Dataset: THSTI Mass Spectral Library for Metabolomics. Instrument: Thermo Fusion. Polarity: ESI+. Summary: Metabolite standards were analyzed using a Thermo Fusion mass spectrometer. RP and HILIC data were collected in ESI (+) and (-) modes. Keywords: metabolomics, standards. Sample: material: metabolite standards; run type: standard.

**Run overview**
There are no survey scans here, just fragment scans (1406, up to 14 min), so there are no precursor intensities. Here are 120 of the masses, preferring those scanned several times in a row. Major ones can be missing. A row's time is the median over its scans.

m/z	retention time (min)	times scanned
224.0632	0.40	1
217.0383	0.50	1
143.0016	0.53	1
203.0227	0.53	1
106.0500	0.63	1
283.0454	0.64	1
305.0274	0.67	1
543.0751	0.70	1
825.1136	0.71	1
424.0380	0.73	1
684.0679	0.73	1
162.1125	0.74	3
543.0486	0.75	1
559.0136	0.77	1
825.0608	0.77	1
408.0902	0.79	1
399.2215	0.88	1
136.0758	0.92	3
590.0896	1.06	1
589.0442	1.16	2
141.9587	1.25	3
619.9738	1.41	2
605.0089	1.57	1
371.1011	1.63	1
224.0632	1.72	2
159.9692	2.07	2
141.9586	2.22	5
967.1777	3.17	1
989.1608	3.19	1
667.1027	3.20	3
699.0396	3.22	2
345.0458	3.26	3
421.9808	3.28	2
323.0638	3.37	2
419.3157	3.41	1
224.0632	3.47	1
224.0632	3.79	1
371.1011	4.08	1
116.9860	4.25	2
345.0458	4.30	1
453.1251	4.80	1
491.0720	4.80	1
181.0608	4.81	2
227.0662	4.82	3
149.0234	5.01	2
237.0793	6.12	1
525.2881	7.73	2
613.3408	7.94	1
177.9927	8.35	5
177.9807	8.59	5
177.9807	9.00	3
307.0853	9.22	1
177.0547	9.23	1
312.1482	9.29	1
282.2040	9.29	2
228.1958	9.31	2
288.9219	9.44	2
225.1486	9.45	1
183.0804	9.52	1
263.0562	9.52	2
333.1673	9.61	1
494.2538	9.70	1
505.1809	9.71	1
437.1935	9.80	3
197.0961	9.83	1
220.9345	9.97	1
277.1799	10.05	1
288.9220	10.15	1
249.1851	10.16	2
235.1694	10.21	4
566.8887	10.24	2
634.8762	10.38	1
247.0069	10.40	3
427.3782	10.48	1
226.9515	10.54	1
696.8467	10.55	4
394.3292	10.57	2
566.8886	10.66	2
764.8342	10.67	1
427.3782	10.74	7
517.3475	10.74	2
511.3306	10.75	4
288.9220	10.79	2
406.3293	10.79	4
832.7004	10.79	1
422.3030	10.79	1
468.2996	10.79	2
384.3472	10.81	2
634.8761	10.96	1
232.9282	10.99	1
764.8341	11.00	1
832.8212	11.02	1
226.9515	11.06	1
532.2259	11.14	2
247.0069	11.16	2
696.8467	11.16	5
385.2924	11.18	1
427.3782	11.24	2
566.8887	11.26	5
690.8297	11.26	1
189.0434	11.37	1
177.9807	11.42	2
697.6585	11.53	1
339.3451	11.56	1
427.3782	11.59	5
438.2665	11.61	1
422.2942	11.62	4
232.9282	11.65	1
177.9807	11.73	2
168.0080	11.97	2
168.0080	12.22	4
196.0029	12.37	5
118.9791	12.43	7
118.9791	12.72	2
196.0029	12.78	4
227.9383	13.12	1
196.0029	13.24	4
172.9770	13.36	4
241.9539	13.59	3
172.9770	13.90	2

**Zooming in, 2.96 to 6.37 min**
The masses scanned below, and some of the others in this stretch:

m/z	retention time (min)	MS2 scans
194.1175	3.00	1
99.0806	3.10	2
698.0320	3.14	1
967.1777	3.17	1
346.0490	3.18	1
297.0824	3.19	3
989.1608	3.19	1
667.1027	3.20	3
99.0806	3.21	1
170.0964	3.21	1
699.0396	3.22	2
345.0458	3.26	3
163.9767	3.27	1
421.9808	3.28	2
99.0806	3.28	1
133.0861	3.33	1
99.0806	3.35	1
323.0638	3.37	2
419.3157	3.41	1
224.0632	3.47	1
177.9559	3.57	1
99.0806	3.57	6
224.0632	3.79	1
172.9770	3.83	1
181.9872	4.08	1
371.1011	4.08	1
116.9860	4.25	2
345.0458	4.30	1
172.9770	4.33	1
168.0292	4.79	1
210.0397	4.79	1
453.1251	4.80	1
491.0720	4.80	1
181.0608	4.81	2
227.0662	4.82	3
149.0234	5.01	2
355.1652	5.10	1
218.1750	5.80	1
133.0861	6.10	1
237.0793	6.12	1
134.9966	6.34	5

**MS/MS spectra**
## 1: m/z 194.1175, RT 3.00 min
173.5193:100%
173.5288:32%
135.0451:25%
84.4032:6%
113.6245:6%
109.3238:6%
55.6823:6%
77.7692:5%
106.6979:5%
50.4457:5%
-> The ion is C11H16NO2+. This scan alone may not settle the call. Much of the strong signal is not assigned to this ion.

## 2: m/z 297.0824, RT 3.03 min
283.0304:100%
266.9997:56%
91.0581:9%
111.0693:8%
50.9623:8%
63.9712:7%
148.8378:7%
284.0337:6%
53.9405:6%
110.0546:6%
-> Probably not a sample metabolite as such: iron adduct ion, FeC10H25O4S+. Estimated probability 0.68.

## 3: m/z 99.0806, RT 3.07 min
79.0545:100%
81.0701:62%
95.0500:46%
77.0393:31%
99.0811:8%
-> Likely formula C6H10O ([M+H]+, ion C6H11O+).

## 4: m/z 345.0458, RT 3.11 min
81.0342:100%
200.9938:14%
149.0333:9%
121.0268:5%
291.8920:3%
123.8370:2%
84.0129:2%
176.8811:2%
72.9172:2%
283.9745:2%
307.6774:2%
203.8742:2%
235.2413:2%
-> [M+Na]+ of C10H15N2O8P; probably Thymidine 5'-monophosphate, Cc1cn(C2CC(O)C(COP(=O)(O)O)O2)c(=O)nc1O or a near isomer. Estimated probability 0.84. Likely class: Pyrimidine nucleotides.
Candidates for C10H15N2O8P [M+Na]+, with the chance of each:
  Thymidine 5'-monophosphate, Cc1cn(C2CC(O)C(COP(=O)(O)O)O2)c(=O)nc1O: 49%
  something else: 51%
Peak assignments:
  81.0342 C5H5O+
  121.0268 C5H6NaO2+
  200.9938 C5H7NaO5P+ (loss of C5H8N2O3)

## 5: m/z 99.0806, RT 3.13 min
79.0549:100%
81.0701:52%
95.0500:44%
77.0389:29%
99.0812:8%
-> Likely formula C6H10O ([M+H]+, ion C6H11O+).

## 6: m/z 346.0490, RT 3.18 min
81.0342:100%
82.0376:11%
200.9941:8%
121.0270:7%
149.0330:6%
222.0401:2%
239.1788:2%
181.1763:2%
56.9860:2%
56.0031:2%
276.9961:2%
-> [M+Na]+ of C10H15N2O8P; probably Thymidine 5'-monophosphate, Cc1cn(C2CC(O)C(COP(=O)(O)O)O2)c(=O)nc1O or a near isomer. The selected precursor is its M+1 isotope peak. Estimated probability 0.77.

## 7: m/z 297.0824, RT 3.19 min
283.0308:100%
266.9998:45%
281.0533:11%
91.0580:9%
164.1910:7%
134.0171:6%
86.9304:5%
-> Probably not a sample metabolite as such: iron adduct ion, FeC10H25O4S+. Estimated probability 0.68.

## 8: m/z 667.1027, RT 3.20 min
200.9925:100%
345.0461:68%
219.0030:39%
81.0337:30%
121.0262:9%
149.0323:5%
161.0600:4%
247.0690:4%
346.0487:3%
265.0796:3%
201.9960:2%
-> Appears at about the same time as scan 4, and together they fit one molecule, C10H15N2O8P, as [M+Na]+ there and [2M+Na]+ here. The ion is then C20H30N4NaO16P2+.
Peak assignments:
  81.0337 C5H5O+
  121.0262 C5H6NaO2+
  149.0323 C5H6N2NaO2+
  200.9925 C5H7NaO5P+
  219.0030 C5H9NaO6P+

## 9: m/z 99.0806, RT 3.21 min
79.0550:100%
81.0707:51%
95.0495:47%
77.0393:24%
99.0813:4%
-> Likely formula C6H10O ([M+H]+, ion C6H11O+).

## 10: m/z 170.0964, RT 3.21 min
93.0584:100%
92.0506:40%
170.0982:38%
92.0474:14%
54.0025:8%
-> The ion is C12H12N+. This scan alone may not settle the call. Estimated probability 0.98.
Peak assignments:
  92.0506 C6H6N+ (loss of C6H6)
  93.0584 C6H7N+•
  170.0982 precursor

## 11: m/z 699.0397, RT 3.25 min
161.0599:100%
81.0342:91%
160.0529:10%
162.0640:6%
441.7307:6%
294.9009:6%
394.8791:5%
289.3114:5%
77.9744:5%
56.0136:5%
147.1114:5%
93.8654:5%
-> Low-mass fragments fit 81.0342 C5H5O+, 56.0136 C2H2NO+.

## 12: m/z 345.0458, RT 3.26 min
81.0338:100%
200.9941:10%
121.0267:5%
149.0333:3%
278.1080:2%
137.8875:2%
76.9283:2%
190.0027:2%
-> [M+Na]+ of C10H15N2O8P; probably Thymidine 5'-monophosphate, Cc1cn(C2CC(O)C(COP(=O)(O)O)O2)c(=O)nc1O or a near isomer. Estimated probability 0.85. Likely class: Pyrimidine nucleotides.
Candidates for C10H15N2O8P [M+Na]+, with the chance of each:
  Thymidine 5'-monophosphate, Cc1cn(C2CC(O)C(COP(=O)(O)O)O2)c(=O)nc1O: 50%
  something else: 50%
Peak assignments:
  81.0338 C5H5O+
  121.0267 C5H6NaO2+

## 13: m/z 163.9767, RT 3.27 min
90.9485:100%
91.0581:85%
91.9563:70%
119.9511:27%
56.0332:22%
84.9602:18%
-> Reads as inorganic or metal-containing ion. Estimated probability 0.80.

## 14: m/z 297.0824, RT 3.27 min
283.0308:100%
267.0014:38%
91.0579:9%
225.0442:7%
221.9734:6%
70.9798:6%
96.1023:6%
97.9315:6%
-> Probably not a sample metabolite as such: iron adduct ion, FeC10H25O4S+. Estimated probability 0.68.

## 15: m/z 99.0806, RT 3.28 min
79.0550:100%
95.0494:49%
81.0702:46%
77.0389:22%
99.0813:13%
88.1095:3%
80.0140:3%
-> Likely formula C6H10O ([M+H]+, ion C6H11O+).

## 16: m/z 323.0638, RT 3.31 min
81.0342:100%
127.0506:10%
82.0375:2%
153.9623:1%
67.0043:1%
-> [M+H]+ of C10H15N2O8P; probably Thymidine 5'-monophosphate, Cc1cn(C2CC(O)C(COP(=O)(O)O)O2)c(=O)nc1O or a near isomer. Estimated probability 0.82. Likely class: Pyrimidine nucleotides.
Candidates for C10H15N2O8P [M+H]+, with the chance of each:
  Thymidine 5'-monophosphate, Cc1cn(C2CC(O)C(COP(=O)(O)O)O2)c(=O)nc1O: 49%
  Cc1cn(C2CC(OP(=O)(O)O)C(CO)O2)c(=O)[nH]c1=O: 4%
  something else: 47%
Peak assignments:
  81.0342 C5H5O+
  127.0506 C5H7N2O2+ (loss of C5H9O6P)

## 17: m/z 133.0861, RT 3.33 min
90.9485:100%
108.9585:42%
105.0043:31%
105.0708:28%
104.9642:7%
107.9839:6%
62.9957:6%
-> Best ion formula, uncertain: C6H13O3+. Possibly formed in the source. Much of the strong signal is not assigned to this ion.

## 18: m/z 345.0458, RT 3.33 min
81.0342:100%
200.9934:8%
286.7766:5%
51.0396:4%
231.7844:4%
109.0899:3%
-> Tentatively Thymidine 5'-monophosphate, Cc1cn(C2CC(O)C(COP(=O)(O)O)O2)c(=O)nc1O (C10H15N2O8P, [M+Na]+). Estimated probability 0.61.
Candidates for C10H15N2O8P [M+Na]+, with the chance of each:
  Thymidine 5'-monophosphate, Cc1cn(C2CC(O)C(COP(=O)(O)O)O2)c(=O)nc1O: 61%
  something else: 39%
Peak assignments:
  81.0342 C5H5O+
  200.9934 C5H7NaO5P+ (loss of C5H8N2O3)

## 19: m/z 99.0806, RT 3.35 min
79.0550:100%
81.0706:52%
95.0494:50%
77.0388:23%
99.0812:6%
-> Likely formula C6H10O ([M+H]+, ion C6H11O+).

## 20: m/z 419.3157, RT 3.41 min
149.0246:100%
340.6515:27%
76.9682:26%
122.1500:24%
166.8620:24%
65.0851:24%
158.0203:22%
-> The ion is C26H43O4+. This scan alone may not settle the call. Much of the strong signal is not assigned to this ion.

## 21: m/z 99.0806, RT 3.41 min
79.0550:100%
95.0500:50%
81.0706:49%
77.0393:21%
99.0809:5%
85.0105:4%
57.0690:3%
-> Likely formula C6H10O ([M+H]+, ion C6H11O+).

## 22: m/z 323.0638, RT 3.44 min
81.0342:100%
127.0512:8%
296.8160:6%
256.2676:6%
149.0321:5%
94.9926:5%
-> Tentatively Thymidine 5'-monophosphate, Cc1cn(C2CC(O)C(COP(=O)(O)O)O2)c(=O)nc1O (C10H15N2O8P, [M+H]+). Estimated probability 0.61. Likely class: Pyrimidine nucleotides.
Candidates for C10H15N2O8P [M+H]+, with the chance of each:
  Thymidine 5'-monophosphate, Cc1cn(C2CC(O)C(COP(=O)(O)O)O2)c(=O)nc1O: 61%
  something else: 39%
Peak assignments:
  81.0342 C5H5O+

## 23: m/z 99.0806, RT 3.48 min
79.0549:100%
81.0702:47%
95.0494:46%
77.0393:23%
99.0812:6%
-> Likely formula C6H10O ([M+H]+, ion C6H11O+).

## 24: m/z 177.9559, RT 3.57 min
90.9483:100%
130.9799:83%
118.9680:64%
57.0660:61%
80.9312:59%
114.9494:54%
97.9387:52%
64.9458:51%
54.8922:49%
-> Reads as inorganic or metal-containing ion. Estimated probability 0.65.

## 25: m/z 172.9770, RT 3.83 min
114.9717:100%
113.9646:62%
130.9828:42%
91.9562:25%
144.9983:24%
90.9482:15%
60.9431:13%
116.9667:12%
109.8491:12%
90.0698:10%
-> Reads as inorganic or metal-containing ion. Estimated probability 0.80.

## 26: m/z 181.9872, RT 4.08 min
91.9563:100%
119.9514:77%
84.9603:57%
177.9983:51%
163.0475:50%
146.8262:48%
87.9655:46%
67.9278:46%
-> Reads as inorganic or metal-containing ion. Estimated probability 0.65.

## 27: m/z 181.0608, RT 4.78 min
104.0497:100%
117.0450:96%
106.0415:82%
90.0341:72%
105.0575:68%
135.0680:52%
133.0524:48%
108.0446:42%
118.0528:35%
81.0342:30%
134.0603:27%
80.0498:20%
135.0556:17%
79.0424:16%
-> The ion is C8H9N2O3+. Possibly formed in the source. Estimated probability 1.00.
Peak assignments:
  79.0424 C5H5N+•
  80.0498 C5H6N+ (loss of C3H3NO3)
  81.0342 C5H5O+ (loss of C3H4N2O2)
  90.0341 C6H4N+ (loss of C2H5NO3)
  104.0497 C7H6N+ (loss of CH3NO3)
  105.0575 C7H7N+•
  106.0415 C7H6O+•
  108.0446 C6H6NO+ (loss of C2H3NO2)
  117.0450 C7H5N2+ (loss of CH2O2 + H2O)
  118.0528 C7H6N2+•
  135.0556 C7H7N2O+ (loss of CH2O2)

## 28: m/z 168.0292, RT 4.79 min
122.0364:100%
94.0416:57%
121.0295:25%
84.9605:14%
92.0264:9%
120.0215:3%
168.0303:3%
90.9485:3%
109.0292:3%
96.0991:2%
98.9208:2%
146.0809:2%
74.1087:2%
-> The ion is C7H6NO4+.

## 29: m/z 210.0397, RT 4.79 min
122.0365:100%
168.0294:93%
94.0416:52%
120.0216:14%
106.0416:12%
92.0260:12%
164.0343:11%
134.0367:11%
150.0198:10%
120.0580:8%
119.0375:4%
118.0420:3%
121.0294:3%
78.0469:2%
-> Likely formula C9H7NO5 ([M+H]+, ion C9H8NO5+). Estimated probability 0.94.
Peak assignments:
  92.0260 C6H4O+•
  94.0416 C6H6O+•
  106.0416 C7H6O+•
  120.0216 C7H4O2+•
  122.0365 C7H6O2+•
  134.0367 C8H6O2+•
  150.0198 C7H4NO3+ (loss of C2H4O2)
  164.0343 C8H6NO3+ (loss of CH2O2)
  168.0294 C7H6NO4+ (loss of C2H2O)

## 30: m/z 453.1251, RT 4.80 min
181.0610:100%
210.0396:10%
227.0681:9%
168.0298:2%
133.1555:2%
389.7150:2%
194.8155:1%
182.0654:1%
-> Tentatively 3-nitro-l-tyrosine, NC(Cc1ccc(O)c([N+](=O)[O-])c1)C(=O)O (C9H10N2O5, [2M+H]+). Estimated probability 0.53. Likely class: Carboxylic acids and derivatives. Another ion of the same compound would help confirm this.
Peak assignments:
  181.0610 C8H9N2O3+
  210.0396 C9H8NO5+

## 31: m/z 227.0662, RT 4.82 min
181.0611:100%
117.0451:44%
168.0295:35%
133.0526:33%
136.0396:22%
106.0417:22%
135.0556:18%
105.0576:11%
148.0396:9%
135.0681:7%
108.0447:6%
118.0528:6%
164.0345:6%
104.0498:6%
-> Appears at about the same time as scan 30, and the two masses fit one molecule, C9H10N2O5, as [2M+H]+ there and [M+H]+ here. Putatively 3-nitro-l-tyrosine (C9H10N2O5, [M+H]+): NC(Cc1ccc(O)c([N+](=O)[O-])c1)C(=O)O A positional isomer or stereoisomer could give the same spectrum. (Carboxylic acids and derivatives).
Peak assignments:
  104.0498 C7H6N+ (loss of C2H5NO5)
  105.0576 C7H7N+•
  106.0417 C7H6O+•
  108.0447 C6H6NO+ (loss of C3H5NO4)
  117.0451 C7H5N2+ (loss of C2H6O5)
  133.0526 C8H7NO+•
  135.0556 C7H7N2O+ (loss of C2H4O4)
  136.0396 C7H6NO2+ (loss of C2H5NO3)
  148.0396 C8H6NO2+ (loss of CH5NO3)
  164.0345 C8H6NO3+ (loss of CH5NO2)
  168.0295 C7H6NO4+ (loss of C2H5NO)
  181.0611 C8H9N2O3+ (loss of CH2O2)

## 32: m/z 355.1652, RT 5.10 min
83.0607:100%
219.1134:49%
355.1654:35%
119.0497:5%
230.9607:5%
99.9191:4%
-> Likely formula C20H22N2O4 ([M+H]+, ion C20H23N2O4+). Estimated probability 0.81.
Peak assignments:
  83.0607 C4H7N2+
  119.0497 C8H7O+
  219.1134 C12H15N2O2+ (loss of C8H8O2)
  355.1654 precursor

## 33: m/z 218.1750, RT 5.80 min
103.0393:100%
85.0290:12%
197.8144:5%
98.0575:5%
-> The ion is C11H24NO3+. Estimated probability 0.99.
Peak assignments:
  85.0290 C4H5O2+
  103.0393 C4H7O3+ (loss of C7H17N)

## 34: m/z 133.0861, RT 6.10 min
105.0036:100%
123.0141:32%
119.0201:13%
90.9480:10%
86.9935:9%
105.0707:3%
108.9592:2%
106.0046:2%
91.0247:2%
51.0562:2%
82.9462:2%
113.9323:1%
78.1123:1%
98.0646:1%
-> Best ion formula, uncertain: C6H13O3+. Much of the strong signal is not assigned to this ion.

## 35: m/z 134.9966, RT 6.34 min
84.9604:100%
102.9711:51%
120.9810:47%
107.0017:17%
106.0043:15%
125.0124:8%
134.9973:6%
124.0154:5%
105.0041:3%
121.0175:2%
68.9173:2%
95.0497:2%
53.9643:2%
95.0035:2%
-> Reads as metal adduct ion. Estimated probability 0.83.

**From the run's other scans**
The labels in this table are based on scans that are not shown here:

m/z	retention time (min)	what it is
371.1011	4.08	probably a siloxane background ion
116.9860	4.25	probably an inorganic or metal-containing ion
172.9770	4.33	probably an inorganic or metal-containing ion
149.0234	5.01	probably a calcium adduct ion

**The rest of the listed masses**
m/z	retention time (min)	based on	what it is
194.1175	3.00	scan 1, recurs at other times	probably C11H16NO2+ (the spectrum may be mixed) (perhaps background, or a peak's tail)
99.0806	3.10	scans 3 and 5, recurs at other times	probably C6H10O [M+H]+ (perhaps background, or a peak's tail)
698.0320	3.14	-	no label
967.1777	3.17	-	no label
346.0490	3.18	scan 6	perhaps an isotope peak of C10H15N2NaO8P+
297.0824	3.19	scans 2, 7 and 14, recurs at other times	probably an iron adduct ion (perhaps background, or a peak's tail)
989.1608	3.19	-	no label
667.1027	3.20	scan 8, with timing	probably [2M+Na]+ of the molecule that gives 345.0458 (likely Thymidine 5'-monophosphate or an isomer)
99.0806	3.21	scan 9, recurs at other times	probably C6H10O [M+H]+ (perhaps background, or a peak's tail)
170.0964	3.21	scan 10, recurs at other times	probably C12H12N+ (perhaps background, or a peak's tail)
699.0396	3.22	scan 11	no label
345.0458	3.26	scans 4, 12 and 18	likely Thymidine 5'-monophosphate or an isomer, C10H15N2O8P [M+Na]+
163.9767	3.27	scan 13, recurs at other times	probably an inorganic or metal-containing ion (perhaps background, or a peak's tail)
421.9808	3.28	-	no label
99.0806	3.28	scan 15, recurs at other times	probably C6H10O [M+H]+ (perhaps background, or a peak's tail)
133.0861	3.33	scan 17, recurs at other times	tentatively C6H13O3+ (the spectrum may be mixed) (perhaps background, or a peak's tail)
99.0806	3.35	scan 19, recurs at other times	probably C6H10O [M+H]+ (perhaps background, or a peak's tail)
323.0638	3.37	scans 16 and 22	likely Thymidine 5'-monophosphate or an isomer, C10H15N2O8P [M+H]+
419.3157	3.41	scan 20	probably C26H43O4+ (the spectrum may be mixed)
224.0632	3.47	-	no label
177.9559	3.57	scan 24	probably an inorganic or metal-containing ion
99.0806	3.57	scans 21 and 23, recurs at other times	probably C6H10O [M+H]+ (perhaps background, or a peak's tail)
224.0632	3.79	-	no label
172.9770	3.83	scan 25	probably an inorganic or metal-containing ion
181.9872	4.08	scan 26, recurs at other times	probably an inorganic or metal-containing ion (perhaps background, or a peak's tail)
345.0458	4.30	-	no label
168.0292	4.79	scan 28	probably C7H6NO4+
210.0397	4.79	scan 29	probably C9H7NO5 [M+H]+
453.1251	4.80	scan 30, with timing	probably [2M+H]+ of the molecule that gives 227.0662 (putatively 3-nitro-l-tyrosine)
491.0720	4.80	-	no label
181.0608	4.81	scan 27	C8H9N2O3+
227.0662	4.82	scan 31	putatively 3-nitro-l-tyrosine, C9H10N2O5 [M+H]+
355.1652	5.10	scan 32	probably C20H22N2O4 [M+H]+
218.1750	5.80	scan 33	C11H24NO3+
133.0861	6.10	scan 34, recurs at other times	tentatively C6H13O3+ (the spectrum may be mixed) (perhaps background, or a peak's tail)
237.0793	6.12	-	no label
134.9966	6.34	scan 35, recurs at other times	probably a metal adduct ion (perhaps background, or a peak's tail)

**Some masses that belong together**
- At 3.26 min, 2 masses probably come from one molecule, likely Thymidine 5'-monophosphate or an isomer (C10H15N2O8P): 345.0458 [M+Na]+ and 667.1027 [2M+Na]+.
- At 4.82 min, 2 masses probably come from one molecule, putatively 3-nitro-l-tyrosine (C9H10N2O5): 227.0662 [M+H]+ and 453.1251 [2M+H]+.